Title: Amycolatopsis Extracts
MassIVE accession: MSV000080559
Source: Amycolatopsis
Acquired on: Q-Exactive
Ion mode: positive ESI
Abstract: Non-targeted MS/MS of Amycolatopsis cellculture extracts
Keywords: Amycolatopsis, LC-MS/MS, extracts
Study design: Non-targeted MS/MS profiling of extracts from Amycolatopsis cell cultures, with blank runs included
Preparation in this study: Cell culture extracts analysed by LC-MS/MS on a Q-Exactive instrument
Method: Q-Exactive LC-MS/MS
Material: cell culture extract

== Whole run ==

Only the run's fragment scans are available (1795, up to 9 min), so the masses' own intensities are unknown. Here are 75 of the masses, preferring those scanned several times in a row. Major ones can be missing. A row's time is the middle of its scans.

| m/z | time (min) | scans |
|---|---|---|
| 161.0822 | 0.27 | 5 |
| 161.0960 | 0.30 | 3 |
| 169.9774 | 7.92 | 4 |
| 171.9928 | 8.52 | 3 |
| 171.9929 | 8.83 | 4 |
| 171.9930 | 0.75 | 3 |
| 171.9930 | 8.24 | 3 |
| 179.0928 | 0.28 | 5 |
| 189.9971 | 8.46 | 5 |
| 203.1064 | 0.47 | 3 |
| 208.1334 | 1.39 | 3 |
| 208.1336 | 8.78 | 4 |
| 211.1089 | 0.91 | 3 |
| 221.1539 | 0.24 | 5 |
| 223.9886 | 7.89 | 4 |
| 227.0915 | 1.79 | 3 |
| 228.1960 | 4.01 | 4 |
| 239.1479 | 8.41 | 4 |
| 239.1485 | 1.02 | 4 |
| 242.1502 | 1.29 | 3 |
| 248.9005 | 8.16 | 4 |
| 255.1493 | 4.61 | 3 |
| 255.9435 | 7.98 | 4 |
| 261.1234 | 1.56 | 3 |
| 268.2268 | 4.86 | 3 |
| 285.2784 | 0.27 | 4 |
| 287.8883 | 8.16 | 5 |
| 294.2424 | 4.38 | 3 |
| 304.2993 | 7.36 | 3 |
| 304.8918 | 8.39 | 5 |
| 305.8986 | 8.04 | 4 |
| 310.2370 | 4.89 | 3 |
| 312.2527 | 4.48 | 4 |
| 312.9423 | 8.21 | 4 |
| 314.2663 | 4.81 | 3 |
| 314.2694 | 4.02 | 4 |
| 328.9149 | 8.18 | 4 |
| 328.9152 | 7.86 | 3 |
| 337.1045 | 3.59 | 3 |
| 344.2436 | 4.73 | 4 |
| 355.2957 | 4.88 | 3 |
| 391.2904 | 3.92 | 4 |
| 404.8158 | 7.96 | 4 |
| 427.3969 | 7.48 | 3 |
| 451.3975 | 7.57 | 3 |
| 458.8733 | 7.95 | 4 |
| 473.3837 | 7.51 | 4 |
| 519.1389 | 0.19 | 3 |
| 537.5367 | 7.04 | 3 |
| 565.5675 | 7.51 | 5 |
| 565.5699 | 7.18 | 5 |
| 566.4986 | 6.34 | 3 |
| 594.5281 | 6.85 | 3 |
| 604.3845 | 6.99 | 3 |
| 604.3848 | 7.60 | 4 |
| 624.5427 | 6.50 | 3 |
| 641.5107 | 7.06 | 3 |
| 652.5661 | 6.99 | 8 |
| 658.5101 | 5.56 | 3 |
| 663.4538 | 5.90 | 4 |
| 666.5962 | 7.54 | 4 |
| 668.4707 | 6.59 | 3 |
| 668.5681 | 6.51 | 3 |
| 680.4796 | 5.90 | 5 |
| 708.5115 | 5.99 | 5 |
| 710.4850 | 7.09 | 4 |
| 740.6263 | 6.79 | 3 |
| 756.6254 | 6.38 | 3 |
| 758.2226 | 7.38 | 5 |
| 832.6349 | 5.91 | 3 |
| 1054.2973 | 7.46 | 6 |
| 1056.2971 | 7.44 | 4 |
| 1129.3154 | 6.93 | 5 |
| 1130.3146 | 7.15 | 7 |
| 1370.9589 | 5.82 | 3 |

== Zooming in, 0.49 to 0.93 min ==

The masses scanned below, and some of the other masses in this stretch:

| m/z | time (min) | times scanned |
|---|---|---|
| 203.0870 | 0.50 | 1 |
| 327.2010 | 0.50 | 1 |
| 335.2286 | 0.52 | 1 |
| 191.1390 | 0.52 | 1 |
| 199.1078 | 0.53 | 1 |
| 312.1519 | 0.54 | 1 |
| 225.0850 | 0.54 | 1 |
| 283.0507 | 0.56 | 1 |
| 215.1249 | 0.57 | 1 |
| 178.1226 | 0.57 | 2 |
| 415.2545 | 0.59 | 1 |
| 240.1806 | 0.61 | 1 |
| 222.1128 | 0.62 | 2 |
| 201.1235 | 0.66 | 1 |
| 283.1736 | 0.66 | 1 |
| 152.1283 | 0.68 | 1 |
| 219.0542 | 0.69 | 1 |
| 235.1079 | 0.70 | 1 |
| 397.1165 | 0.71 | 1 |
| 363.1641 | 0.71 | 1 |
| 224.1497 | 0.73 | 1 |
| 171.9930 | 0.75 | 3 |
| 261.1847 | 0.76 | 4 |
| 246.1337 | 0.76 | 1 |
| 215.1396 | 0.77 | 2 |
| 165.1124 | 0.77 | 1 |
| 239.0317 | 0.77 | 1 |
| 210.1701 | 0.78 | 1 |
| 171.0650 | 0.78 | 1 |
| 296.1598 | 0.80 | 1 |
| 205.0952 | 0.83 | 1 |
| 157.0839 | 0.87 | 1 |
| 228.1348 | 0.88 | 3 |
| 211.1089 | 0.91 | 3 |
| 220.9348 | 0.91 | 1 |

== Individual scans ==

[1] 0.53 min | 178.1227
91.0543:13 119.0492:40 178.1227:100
Peaks explained: 119.0492 C8H7O+, 91.0543 C7H7+. The ion is C11H16NO+.
Structure candidates for C11H16NO [M]+, most likely first:
trimethyl(phenacyl)azanium, C[N+](C)(C)CC(=O)c1ccccc1 14%
(2-formylphenyl)methyl-trimethylazanium, C[N+](C)(C)Cc1ccccc1C=O 9%
trimethyl-(4-methylbenzoyl)azanium, Cc1ccc(C(=O)[N+](C)(C)C)cc1 7%
[(E)-2-(4-hydroxyphenyl)ethenyl]-trimethylazanium, C[N+](C)(C)C=Cc1ccc(O)cc1 6%
other 64%

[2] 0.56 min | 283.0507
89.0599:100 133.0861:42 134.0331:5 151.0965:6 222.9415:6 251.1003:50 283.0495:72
Formula: undetermined. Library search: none.

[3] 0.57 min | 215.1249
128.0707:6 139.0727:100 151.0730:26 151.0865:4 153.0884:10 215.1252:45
[M+H]+ of C7H14N6O2; a weak lead is 2-N,4-N-bis(methoxymethyl)-1,3,5-triazine-2,4,6-triamine, COCNc1nc(N)nc(NCOC)n1 or something close to it.

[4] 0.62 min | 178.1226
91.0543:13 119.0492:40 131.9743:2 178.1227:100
Fragments: 119.0492 C8H7O+, 91.0543 C7H7+. The ion is C11H16NO+.
Structure candidates for C11H16NO [M]+, most likely first:
trimethyl(phenacyl)azanium, C[N+](C)(C)CC(=O)c1ccccc1 14%
(2-formylphenyl)methyl-trimethylazanium, C[N+](C)(C)Cc1ccccc1C=O 9%
trimethyl-(4-methylbenzoyl)azanium, Cc1ccc(C(=O)[N+](C)(C)C)cc1 7%
[(E)-2-(4-hydroxyphenyl)ethenyl]-trimethylazanium, C[N+](C)(C)C=Cc1ccc(O)cc1 6%
other 64%

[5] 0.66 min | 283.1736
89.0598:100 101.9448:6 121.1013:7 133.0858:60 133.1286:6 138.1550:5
Fragments with one fitting formula: 133.0858 C6H13O3+, 121.1013 C9H13+, 89.0598 C4H9O2+. Formula: undetermined. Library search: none.

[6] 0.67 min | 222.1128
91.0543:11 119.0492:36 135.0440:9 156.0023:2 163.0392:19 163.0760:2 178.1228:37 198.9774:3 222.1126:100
The ion is C12H16NO3+.

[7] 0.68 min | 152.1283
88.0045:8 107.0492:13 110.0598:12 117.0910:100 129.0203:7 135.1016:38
Fragment formulas: 135.1016 C6H15O3+, 117.0910 C6H13O2+. C6H18NO3+; most likely C6H14O3 as [M+NH4]+. No structure assigned.
Structure candidates for C6H14O3 [M+NH4]+, most likely first:
Trimethylolpropane, CCC(CO)(CO)CO 25%
1,1'-oxydi-2-propanol, CC(O)COCC(C)O 13%
3-(3-hydroxypropoxy)propan-1-ol, OCCCOCCCO 3%
other 59%

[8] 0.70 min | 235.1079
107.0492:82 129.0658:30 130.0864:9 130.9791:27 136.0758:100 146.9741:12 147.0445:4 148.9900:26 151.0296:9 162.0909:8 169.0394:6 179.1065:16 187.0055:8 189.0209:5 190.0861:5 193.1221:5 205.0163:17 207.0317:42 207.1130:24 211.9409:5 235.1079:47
Neutral losses: CO to 207.1130. Fragments: 136.0758 C8H10NO+, 107.0492 C7H7O+. [M+H]+ of C12H14N2O3; a weak lead is cyclo(L-Tyr-Ala), CC1NC(=O)C(Cc2ccc(O)cc2)NC1=O or something close to it. Likely class: Carboxylic acids and derivatives.

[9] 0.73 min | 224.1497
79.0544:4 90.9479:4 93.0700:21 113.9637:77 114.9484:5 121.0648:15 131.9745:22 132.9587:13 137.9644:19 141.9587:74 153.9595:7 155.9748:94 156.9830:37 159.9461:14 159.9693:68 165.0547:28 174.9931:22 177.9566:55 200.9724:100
Likely inorganic or metal-containing ion.

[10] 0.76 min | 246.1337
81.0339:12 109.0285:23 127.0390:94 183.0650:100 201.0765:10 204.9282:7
Fragments: 183.0650 C9H11O4+, 127.0390 C6H7O3+. The ion is C11H20NO5+.
Structure candidates for C11H16O5 [M+NH4]+, most likely first:
diethyl 4-oxocyclopentane-1,2-dicarboxylate, CCOC(=O)C1CC(=O)CC1C(=O)OCC 14%
other 86%

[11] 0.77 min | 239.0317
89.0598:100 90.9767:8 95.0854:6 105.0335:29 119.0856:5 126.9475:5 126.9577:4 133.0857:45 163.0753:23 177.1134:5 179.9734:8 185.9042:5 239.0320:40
Fragments with one fitting formula: 89.0598 C4H9O2+. Formula: undetermined. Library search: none.

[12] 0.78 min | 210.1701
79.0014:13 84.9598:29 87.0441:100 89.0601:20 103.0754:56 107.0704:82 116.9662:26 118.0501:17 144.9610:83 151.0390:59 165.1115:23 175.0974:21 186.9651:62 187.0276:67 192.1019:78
Neutral losses: C2H7N to 165.1115. Fragments with one fitting formula: 107.0704 C4H11O3+. Formula: undetermined. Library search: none.

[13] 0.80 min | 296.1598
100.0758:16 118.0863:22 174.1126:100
Fragments with one fitting formula: 174.1126 C8H16NO3+, 118.0863 C5H12NO2+, 100.0758 C5H10NO+. Tentative formulas, best first: C14H22N3O4+ 0.22. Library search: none.

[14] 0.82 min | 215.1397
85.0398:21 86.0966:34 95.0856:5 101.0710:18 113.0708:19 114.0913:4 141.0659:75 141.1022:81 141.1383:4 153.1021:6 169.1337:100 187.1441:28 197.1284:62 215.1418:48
Assigned ions: 197.1284 C10H17N2O2+, 169.1337 C9H17N2O+, 141.1022 C7H13N2O+, 141.0659 C6H9N2O2+. C10H19N2O3+; most likely C10H18N2O3 as [M+H]+. No structure assigned.
Structure candidates for C10H18N2O3 [M+H]+, most likely first:
CC(C)CC1NC(=O)C(C(C)O)NC1=O 19%
3-butan-2-yl-6-(1-hydroxyethyl)piperazine-2,5-dione, CCC(C)C1NC(=O)C(C(C)O)NC1=O (in silico) 5%
other 76%

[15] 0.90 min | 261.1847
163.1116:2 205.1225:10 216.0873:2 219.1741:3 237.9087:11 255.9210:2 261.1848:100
Neutral losses: C2H2O to 219.1741, C4H8 to 205.1225. Best ion formula, uncertain: C17H25O2+. The call may need more than this one scan.

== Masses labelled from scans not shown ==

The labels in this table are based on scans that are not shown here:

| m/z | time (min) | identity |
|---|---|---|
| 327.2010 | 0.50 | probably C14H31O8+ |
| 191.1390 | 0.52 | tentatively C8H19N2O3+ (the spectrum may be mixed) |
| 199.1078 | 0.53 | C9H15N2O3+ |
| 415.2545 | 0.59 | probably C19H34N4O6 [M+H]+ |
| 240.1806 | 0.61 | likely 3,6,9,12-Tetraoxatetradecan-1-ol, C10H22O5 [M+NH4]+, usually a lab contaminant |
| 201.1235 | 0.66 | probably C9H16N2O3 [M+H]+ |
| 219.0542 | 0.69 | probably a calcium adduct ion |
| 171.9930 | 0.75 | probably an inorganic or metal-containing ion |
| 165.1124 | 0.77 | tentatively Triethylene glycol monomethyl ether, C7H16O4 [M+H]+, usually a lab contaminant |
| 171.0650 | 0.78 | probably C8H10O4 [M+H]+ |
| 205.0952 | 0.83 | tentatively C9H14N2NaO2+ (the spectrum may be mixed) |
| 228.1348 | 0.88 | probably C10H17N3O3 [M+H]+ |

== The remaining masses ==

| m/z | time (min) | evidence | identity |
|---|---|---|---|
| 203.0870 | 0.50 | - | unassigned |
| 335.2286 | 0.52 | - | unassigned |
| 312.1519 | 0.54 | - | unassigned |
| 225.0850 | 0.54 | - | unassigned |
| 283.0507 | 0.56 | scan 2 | unassigned |
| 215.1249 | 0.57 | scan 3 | tentatively 2-N,4-N-bis(methoxymethyl)-1,3,5-triazine-2,4,6-triamine or an isomer, C7H14N6O2 [M+H]+, usually a lab contaminant |
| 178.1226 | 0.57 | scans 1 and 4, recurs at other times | C11H16NO+ (perhaps background, or a peak's tail) |
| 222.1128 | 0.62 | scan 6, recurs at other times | C12H16NO3+ (perhaps background, or a peak's tail) |
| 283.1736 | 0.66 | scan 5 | unassigned |
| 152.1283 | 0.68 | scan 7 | probably C6H14O3 [M+NH4]+ |
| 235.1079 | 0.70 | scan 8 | tentatively cyclo(L-Tyr-Ala) or an isomer, C12H14N2O3 [M+H]+ |
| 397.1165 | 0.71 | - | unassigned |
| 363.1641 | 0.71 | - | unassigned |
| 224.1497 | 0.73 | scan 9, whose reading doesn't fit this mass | unassigned |
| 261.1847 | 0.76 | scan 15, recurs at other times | tentatively C17H25O2+ (perhaps background, or a peak's tail) |
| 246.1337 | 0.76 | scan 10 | C11H20NO5+ |
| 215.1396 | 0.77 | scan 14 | probably C10H18N2O3 [M+H]+ |
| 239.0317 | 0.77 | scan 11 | unassigned |
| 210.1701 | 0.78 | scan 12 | unassigned |
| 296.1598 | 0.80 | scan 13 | unassigned |
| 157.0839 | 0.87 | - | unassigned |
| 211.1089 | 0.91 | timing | probably [M+H-NH3]+ of the molecule that gives 228.1348 (C10H17N3O3) |
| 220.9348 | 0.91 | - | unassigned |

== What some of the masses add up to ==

- At 0.88 min, 2 masses probably come from one molecule, C10H17N3O3: 228.1348 [M+H]+ and 211.1089 [M+H-NH3]+.